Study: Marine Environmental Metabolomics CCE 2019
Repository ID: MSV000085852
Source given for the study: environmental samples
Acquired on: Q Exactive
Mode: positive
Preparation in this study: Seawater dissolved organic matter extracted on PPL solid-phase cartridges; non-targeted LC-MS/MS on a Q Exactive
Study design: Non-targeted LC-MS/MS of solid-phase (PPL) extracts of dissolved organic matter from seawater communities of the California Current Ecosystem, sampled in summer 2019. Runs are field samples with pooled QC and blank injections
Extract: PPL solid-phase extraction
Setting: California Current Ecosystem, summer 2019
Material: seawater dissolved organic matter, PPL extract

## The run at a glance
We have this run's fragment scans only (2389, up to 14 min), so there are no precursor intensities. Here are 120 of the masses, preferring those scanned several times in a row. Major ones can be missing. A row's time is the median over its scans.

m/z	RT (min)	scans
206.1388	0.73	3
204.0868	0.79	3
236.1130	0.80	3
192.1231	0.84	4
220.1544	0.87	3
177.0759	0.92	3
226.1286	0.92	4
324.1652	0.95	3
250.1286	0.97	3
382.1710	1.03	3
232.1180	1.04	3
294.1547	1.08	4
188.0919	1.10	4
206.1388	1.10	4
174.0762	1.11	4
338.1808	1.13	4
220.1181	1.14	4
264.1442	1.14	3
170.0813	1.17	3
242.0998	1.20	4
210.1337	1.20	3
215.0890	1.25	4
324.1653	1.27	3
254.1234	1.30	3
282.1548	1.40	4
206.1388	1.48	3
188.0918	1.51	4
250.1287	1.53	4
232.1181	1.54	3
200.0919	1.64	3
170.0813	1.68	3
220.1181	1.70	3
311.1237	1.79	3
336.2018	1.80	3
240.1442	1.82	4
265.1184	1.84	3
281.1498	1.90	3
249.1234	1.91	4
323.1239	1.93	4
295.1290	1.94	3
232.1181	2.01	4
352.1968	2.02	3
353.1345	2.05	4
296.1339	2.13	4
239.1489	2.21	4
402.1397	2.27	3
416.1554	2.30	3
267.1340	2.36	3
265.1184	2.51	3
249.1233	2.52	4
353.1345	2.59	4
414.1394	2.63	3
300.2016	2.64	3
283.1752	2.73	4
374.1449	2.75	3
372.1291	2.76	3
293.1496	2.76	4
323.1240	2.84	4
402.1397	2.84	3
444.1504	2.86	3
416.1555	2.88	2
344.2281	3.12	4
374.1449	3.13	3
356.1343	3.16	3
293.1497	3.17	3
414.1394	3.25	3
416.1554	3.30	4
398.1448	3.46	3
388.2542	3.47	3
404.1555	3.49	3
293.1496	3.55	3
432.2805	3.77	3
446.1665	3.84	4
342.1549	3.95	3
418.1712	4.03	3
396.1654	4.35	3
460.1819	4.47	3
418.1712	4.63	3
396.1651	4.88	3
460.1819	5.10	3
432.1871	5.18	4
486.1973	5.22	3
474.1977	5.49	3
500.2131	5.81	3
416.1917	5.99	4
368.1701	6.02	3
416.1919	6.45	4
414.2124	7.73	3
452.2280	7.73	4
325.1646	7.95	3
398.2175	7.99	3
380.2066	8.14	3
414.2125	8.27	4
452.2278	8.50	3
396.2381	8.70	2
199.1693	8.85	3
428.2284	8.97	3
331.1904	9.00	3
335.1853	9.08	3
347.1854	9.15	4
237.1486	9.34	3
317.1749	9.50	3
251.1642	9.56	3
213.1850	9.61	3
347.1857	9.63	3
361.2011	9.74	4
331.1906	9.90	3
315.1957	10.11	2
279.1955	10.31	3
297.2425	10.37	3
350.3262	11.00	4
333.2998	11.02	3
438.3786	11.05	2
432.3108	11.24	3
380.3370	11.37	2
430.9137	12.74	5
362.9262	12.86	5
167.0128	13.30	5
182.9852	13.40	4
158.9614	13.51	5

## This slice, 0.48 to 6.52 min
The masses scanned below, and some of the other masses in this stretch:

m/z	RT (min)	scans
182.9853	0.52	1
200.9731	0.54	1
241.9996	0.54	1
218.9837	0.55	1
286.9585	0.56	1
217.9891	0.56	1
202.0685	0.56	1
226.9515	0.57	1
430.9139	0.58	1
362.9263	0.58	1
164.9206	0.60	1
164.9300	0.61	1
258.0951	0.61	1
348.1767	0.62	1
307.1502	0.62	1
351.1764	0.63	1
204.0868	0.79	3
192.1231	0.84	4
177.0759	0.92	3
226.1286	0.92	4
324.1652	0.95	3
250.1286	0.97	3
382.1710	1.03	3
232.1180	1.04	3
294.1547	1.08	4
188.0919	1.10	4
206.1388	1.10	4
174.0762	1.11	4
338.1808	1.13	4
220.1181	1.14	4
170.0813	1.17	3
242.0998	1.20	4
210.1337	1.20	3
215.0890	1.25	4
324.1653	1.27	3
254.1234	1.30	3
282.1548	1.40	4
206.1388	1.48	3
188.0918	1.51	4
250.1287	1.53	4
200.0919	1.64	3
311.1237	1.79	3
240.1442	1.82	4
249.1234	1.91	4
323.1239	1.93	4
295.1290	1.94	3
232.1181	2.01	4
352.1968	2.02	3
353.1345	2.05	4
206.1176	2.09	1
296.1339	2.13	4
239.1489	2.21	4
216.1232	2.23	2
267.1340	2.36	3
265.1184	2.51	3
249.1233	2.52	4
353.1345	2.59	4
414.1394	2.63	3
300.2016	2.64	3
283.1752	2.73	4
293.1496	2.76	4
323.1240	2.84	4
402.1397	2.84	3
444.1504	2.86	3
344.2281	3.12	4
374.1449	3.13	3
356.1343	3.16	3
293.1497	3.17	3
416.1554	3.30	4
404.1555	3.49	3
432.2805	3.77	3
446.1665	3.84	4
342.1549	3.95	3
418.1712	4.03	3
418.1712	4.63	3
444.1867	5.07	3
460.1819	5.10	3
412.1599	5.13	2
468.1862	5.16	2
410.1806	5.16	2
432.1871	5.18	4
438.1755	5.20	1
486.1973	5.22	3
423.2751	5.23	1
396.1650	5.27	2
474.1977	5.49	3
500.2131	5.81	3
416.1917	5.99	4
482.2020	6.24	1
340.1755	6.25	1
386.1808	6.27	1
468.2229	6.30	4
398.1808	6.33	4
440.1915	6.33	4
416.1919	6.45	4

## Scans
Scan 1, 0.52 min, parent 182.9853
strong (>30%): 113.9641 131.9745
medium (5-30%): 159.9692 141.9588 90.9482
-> Likely inorganic or metal-containing ion. (p = 0.80)

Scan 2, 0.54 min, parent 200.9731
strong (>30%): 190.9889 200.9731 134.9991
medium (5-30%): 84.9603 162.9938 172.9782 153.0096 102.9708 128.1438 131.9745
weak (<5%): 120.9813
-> Reads as calcium adduct ion (CaC8H3NO3+). (p = 0.93)

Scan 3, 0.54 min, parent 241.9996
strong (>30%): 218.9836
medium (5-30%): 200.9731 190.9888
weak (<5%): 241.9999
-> Likely inorganic or metal-containing ion. (p = 0.80)

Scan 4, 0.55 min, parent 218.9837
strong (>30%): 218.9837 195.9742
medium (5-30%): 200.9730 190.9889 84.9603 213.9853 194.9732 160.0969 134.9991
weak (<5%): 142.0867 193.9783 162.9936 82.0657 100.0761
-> Likely inorganic or metal-containing ion. (p = 0.80)

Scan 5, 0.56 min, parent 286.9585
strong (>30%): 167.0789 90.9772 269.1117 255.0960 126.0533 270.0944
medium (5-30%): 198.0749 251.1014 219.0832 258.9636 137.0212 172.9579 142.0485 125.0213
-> Likely inorganic or metal-containing ion. This scan alone may not settle the call. (p = 0.78)

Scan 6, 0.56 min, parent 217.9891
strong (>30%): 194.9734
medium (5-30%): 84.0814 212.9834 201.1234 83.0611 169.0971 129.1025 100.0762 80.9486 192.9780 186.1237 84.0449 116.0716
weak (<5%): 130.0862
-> Likely inorganic or metal-containing ion. This scan alone may not settle the call. (p = 0.78)

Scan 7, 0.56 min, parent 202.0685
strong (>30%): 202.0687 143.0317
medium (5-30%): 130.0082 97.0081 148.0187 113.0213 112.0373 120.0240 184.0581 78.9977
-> Tentatively Glucosamine, NC1C(O)OC(CO)C(O)C1O (C6H13NO5, [M+Na]+). (p = 0.59). Likely class: Organooxygen compounds.
Peaks:
  m/z 112.0373 C3H7NNaO2+ (loss of C3H6O3)
  m/z 113.0213 C3H6NaO3+ (loss of C3H7NO2)
  m/z 143.0317 C4H8NaO4+ (loss of C2H5NO)
  m/z 184.0581 C6H11NNaO4+ (loss of H2O)
  m/z 202.0687 precursor
Chance of each structure for C6H13NO5 [M+Na]+:
  59% Glucosamine, NC1C(O)OC(CO)C(O)C1O
  10% 2-amino-3,4,5,6-tetrahydroxyhexanal, NC(C=O)C(O)C(O)C(O)CO
  31% something else

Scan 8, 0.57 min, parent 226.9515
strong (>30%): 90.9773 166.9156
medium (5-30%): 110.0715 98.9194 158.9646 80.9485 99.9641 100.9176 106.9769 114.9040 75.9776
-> Likely salt cluster ion. (p = 0.65)

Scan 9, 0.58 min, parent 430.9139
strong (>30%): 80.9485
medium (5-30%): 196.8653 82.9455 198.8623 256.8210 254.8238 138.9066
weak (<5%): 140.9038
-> Likely salt cluster ion. (p = 0.80)

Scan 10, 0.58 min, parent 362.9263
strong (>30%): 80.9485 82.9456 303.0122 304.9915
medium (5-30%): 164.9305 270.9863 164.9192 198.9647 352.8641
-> Likely salt cluster ion. (p = 0.80)

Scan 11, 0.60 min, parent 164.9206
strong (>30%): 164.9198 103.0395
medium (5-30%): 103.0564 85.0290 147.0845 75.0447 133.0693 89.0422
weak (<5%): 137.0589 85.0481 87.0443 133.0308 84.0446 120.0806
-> No confident match or formula.

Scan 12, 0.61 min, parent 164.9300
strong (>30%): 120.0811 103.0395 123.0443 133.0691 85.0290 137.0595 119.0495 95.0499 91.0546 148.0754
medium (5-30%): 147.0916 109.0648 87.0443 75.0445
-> No confident match or formula.

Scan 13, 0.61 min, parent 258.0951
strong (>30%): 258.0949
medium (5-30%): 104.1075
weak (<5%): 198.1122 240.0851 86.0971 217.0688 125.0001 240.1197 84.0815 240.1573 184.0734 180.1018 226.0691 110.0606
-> Best ion formula, uncertain: C9H17NNaO6+. Another ion of the same compound would help confirm this. (p = 0.68).
Peaks:
  m/z 84.0815 C5H10N+
  m/z 86.0971 C5H12N+
  m/z 104.1075 C5H14NO+
  m/z 110.0606 C6H8NO+
  m/z 217.0688 C7H14NaO6+ (loss of C2H3N)
  m/z 226.0691 C8H13NNaO5+ (loss of CH4O)
  m/z 240.0851 C9H15NNaO5+ (loss of H2O)
  m/z 258.0949 precursor

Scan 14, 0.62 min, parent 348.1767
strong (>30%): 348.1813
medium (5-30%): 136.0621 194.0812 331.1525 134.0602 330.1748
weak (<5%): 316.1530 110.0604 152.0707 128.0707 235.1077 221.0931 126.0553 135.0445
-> By mass alone: 152.0707 C8H10NO2+, 136.0621 C5H6N5+, 134.0602 C8H8NO+, 128.0707 C6H10NO2+, 126.0553 C6H8NO2+, 110.0604 C6H8NO+. Often a marker: 136.0621 (protonated adenine); isomers are possible.

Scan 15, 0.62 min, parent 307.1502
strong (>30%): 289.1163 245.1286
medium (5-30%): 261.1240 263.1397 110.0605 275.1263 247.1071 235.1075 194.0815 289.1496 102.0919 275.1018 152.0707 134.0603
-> Best ion formula, uncertain: C12H23N2O7+. The call may need more than this one scan. (p = 0.68).
Peaks:
  m/z 102.0919 C5H12NO+
  m/z 110.0605 C6H8NO+
  m/z 134.0603 C8H8NO+
  m/z 152.0707 C8H10NO2+
  m/z 194.0815 C10H12NO3+
  m/z 275.1018 C11H17NO7+•
  m/z 289.1163 C12H19NO7+•

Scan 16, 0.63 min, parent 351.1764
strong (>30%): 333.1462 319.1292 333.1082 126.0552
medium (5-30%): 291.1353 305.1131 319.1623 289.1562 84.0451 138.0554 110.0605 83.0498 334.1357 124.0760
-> Best ion formula, uncertain: C14H27N2O8+. Another ion of the same compound would help confirm this. (p = 0.82).
Peaks:
  m/z 83.0498 C5H7O+
  m/z 84.0451 C4H6NO+
  m/z 110.0605 C6H8NO+
  m/z 124.0760 C7H10NO+
  m/z 126.0552 C6H8NO2+
  m/z 138.0554 C7H8NO2+

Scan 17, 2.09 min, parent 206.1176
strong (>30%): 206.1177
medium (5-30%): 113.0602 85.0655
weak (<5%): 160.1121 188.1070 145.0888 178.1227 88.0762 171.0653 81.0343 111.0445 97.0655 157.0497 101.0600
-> C12H16NO2+; most likely C12H15NO2 as [M+H]+. No structure assigned. (p = 0.70).
Peaks:
  m/z 81.0343 C5H5O+
  m/z 85.0655 C5H9O+
  m/z 88.0762 C4H10NO+
  m/z 97.0655 C6H9O+
  m/z 101.0600 C5H9O2+
  m/z 111.0445 C6H7O2+ (loss of C6H9N)
  m/z 113.0602 C6H9O2+ (loss of C6H7N)
  m/z 145.0888 C10H11N+•
  m/z 160.1121 C11H14N+ (loss of CH2O2)
  m/z 178.1227 C11H16NO+ (loss of CO)
  m/z 188.1070 C12H14NO+ (loss of H2O)
  m/z 206.1177 precursor

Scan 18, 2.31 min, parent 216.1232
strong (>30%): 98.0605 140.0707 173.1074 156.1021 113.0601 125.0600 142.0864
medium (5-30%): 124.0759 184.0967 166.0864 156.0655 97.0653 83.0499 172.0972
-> Neutral losses: CH4O to 184.0967, C2H4O2 to 156.1021, C3H9NO2 to 125.0600. By mass alone: 173.1074 C11H13N2+, 172.0972 C8H14NO3+, 156.1021 C8H14NO2+, 142.0864 C7H12NO2+, 140.0707 C7H10NO2+, 125.0600 C7H9O2+, 124.0759 C7H10NO+, 113.0601 C6H9O2+, 98.0605 C5H8NO+, 97.0653 C6H9O+, 83.0499 C5H7O+.

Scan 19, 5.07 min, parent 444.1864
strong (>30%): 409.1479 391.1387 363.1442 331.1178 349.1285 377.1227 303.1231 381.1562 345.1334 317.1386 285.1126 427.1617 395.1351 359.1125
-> C20H30NO10+; most likely C20H26O10 as [M+NH4]+. No structure assigned. (p = 0.99).
Peaks:
  m/z 285.1126 C17H17O4+
  m/z 303.1231 C17H19O5+
  m/z 317.1386 C18H21O5+
  m/z 331.1178 C18H19O6+
  m/z 349.1285 C18H21O7+
  m/z 363.1442 C19H23O7+
  m/z 381.1562 C19H25O8+ (loss of CH5NO2)
  m/z 395.1351 C19H23O9+
  m/z 427.1617 C20H27O10+ (loss of NH3)

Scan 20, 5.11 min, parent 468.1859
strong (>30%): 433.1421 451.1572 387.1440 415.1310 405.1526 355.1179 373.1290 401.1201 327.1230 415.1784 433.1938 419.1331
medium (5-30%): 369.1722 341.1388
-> Best ion formula, uncertain: C22H30NO10+.

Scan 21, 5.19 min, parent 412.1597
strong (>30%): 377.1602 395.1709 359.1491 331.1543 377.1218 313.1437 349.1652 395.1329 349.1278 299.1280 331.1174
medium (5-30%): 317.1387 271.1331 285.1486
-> C19H26NO9+; most likely C19H22O9 as [M+NH4]+. No structure assigned.

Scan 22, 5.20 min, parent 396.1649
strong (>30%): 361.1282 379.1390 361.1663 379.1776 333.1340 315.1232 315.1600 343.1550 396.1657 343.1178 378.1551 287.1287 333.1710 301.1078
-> Composition C19H26NO8+; not identified further. (p = 0.99).
Peaks:
  m/z 287.1287 C17H19O4+
  m/z 301.1078 C17H17O5+
  m/z 315.1232 C18H19O5+
  m/z 333.1340 C18H21O6+ (loss of CH5NO2)
  m/z 343.1178 C19H19O6+ (loss of 2 H2O + NH3)
  m/z 378.1551 C19H24NO7+ (loss of H2O)
  m/z 379.1390 C19H23O8+ (loss of NH3)
  m/z 396.1657 precursor

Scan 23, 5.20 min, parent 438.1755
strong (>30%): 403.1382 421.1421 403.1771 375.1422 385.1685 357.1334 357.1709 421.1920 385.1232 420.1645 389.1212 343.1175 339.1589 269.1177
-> Best ion formula, uncertain: C21H28NO9+.

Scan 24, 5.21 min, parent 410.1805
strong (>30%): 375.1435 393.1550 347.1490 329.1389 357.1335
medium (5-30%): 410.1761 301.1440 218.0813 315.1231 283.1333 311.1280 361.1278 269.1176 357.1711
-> Composition C20H28NO8+; not identified further. (p = 0.97).
Peaks:
  m/z 218.0813 C12H12NO3+
  m/z 269.1176 C17H17O3+
  m/z 283.1333 C18H19O3+
  m/z 301.1440 C18H21O4+
  m/z 311.1280 C19H19O4+
  m/z 315.1231 C18H19O5+
  m/z 329.1389 C19H21O5+
  m/z 357.1335 C20H21O6+ (loss of 2 H2O + NH3)
  m/z 393.1550 C20H25O8+ (loss of NH3)

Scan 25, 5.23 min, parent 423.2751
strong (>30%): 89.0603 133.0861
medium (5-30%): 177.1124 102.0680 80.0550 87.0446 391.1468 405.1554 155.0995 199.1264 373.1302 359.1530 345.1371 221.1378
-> Candidate ion formulas, none certain: C24H39O6+, score 0.10. By mass alone: 133.0861 C6H13O3+, 89.0603 C4H9O2+, 87.0446 C4H7O2+. Often a marker: 133.0861 (polyethylene glycol unit), 89.0603 (polyethylene glycol unit); isomers are possible.

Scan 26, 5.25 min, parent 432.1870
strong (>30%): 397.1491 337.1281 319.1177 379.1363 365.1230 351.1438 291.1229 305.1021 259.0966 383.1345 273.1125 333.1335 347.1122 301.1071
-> Composition C19H30NO10+; not identified further.

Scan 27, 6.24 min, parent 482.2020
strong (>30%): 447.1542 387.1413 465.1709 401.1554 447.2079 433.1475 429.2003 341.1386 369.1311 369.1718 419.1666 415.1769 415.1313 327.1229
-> Composition C23H32NO10+; not identified further. This scan alone may not settle the call.

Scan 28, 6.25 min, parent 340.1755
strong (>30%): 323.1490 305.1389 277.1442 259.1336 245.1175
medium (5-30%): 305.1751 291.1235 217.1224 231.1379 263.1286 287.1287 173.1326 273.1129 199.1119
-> C17H26NO6+; most likely C17H22O6 as [M+NH4]+. No structure assigned. (p = 0.95).
Peaks:
  m/z 173.1326 C13H17+
  m/z 199.1119 C14H15O+
  m/z 217.1224 C14H17O2+
  m/z 231.1379 C15H19O2+
  m/z 245.1175 C15H17O3+
  m/z 259.1336 C16H19O3+
  m/z 263.1286 C15H19O4+ (loss of C2H7NO2)
  m/z 273.1129 C16H17O4+
  m/z 277.1442 C16H21O4+ (loss of CH5NO2)
  m/z 287.1287 C17H19O4+ (loss of 2 H2O + NH3)
  m/z 291.1235 C16H19O5+
  m/z 305.1389 C17H21O5+ (loss of H2O + NH3)

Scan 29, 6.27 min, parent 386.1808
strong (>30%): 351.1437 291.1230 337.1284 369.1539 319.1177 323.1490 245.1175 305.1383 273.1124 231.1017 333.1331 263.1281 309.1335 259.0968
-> C18H28NO8+; most likely C18H24O8 as [M+NH4]+. No structure assigned. (p = 0.99).
Peaks:
  m/z 245.1175 C15H17O3+
  m/z 259.0968 C15H15O4+
  m/z 263.1281 C15H19O4+
  m/z 273.1124 C16H17O4+
  m/z 291.1230 C16H19O5+
  m/z 309.1335 C16H21O6+ (loss of C2H7NO2)
  m/z 337.1284 C17H21O7+

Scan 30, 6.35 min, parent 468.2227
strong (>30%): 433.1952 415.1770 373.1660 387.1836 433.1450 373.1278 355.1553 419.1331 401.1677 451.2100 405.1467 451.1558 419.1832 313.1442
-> Composition C23H34NO9+; not identified further.

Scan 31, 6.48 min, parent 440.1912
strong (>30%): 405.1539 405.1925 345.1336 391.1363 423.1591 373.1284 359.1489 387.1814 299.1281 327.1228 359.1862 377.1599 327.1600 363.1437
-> C21H30NO9+; most likely C21H26O9 as [M+NH4]+. No structure assigned.

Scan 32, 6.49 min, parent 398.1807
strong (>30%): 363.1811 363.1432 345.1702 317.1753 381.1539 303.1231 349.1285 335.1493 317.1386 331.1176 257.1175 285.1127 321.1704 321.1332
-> C19H28NO8+; most likely C19H24O8 as [M+NH4]+. No structure assigned. (p = 0.97).
Peaks:
  m/z 257.1175 C16H17O3+
  m/z 285.1127 C17H17O4+
  m/z 303.1231 C17H19O5+
  m/z 317.1386 C18H21O5+
  m/z 321.1704 C18H25O5+ (loss of CH3NO3)
  m/z 335.1493 C18H23O6+ (loss of CH5NO2)
  m/z 349.1285 C18H21O7+

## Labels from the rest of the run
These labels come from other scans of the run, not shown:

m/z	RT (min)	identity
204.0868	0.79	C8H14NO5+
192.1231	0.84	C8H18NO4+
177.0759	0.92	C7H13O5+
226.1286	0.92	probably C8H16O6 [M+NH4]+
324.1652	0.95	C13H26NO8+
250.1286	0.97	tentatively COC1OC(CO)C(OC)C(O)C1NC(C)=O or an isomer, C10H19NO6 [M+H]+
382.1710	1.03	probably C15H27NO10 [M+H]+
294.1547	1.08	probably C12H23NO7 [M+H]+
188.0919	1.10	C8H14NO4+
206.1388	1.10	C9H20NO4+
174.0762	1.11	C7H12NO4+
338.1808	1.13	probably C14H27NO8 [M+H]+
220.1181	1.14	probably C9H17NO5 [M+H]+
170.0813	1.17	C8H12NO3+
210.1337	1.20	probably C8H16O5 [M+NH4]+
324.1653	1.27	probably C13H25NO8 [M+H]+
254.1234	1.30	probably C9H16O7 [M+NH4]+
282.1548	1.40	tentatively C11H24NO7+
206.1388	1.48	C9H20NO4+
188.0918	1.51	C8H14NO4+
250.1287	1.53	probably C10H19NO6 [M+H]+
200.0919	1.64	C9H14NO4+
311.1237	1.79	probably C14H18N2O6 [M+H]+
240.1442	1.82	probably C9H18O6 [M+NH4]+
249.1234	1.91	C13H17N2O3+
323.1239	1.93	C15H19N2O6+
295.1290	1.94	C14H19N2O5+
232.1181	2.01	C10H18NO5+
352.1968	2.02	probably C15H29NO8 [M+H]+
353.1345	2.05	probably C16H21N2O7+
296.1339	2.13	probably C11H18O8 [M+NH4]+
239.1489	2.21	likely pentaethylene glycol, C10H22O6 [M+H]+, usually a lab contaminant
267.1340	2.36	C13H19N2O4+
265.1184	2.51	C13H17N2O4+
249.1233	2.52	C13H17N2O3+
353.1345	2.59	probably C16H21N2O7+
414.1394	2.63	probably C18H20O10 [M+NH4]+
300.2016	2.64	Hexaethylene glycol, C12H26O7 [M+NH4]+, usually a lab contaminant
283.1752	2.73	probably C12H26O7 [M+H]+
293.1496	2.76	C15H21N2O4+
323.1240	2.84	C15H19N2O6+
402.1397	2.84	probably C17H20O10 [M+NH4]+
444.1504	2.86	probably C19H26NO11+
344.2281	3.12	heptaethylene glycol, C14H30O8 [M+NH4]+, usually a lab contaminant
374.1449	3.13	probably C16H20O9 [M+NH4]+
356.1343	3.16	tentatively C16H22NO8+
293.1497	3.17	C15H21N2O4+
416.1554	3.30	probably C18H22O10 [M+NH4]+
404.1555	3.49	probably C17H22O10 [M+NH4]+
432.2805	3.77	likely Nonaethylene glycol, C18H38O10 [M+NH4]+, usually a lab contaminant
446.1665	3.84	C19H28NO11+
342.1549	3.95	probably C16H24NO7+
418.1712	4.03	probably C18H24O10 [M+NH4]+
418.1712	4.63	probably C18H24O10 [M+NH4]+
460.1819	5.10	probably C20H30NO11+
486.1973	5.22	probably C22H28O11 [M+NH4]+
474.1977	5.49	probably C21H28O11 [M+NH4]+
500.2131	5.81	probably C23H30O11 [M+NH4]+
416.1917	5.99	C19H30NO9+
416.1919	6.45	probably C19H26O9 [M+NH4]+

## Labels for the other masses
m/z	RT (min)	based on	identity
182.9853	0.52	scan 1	probably an inorganic or metal-containing ion
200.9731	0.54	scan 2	probably a calcium adduct ion
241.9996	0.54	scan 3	probably an inorganic or metal-containing ion
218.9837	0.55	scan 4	probably an inorganic or metal-containing ion
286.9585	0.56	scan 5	probably an inorganic or metal-containing ion
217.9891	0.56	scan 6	probably an inorganic or metal-containing ion
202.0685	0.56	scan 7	tentatively Glucosamine, C6H13NO5 [M+Na]+
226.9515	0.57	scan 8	probably a salt cluster ion
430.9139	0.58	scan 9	probably a salt cluster ion
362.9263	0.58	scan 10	probably a salt cluster ion
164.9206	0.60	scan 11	unlabelled
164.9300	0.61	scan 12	unlabelled
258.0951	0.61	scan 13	tentatively C9H17NNaO6+
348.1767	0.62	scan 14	unlabelled
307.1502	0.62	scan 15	tentatively C12H23N2O7+
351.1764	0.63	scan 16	tentatively C14H27N2O8+
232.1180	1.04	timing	probably [M+H-H2O]+ of the molecule that gives 250.1286 (tentatively COC1OC(CO)C(OC)C(O)C1NC(C)=O or an isomer)
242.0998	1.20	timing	probably [M+Na]+ of the molecule that gives 220.1181 (C9H17NO5)
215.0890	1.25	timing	probably [M+Na]+ of the molecule that gives 210.1337 (C8H16O5)
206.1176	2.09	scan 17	probably C12H15NO2 [M+H]+
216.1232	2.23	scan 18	unlabelled
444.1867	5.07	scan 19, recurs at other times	probably C20H26O10 [M+NH4]+ (perhaps background, or a peak's tail)
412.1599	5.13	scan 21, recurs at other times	probably C19H22O9 [M+NH4]+ (perhaps background, or a peak's tail)
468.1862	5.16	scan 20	tentatively C22H30NO10+
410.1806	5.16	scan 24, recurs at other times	C20H28NO8+ (perhaps background, or a peak's tail)
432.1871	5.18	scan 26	probably C19H30NO10+
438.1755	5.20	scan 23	tentatively C21H28NO9+
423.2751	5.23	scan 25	unlabelled
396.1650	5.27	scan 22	C19H26NO8+
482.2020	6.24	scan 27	probably C23H32NO10+
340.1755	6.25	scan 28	probably C17H22O6 [M+NH4]+
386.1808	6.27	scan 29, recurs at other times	probably C18H24O8 [M+NH4]+ (perhaps background, or a peak's tail)
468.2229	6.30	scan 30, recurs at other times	probably C23H34NO9+ (perhaps background, or a peak's tail)
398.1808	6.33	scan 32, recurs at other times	probably C19H24O8 [M+NH4]+ (perhaps background, or a peak's tail)
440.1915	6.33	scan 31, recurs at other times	probably C21H26O9 [M+NH4]+ (perhaps background, or a peak's tail)

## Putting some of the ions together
- At 0.97 min, 2 masses probably come from one molecule, tentatively COC1OC(CO)C(OC)C(O)C1NC(C)=O or an isomer (C10H19NO6): 250.1286 [M+H]+ and 232.1180 [M+H-H2O]+.
- At 1.14 min, 2 masses probably come from one molecule, C9H17NO5: 220.1181 [M+H]+ and 242.0998 [M+Na]+.
- At 1.20 min, 2 masses probably come from one molecule, C8H16O5: 210.1337 [M+NH4]+ and 215.0890 [M+Na]+.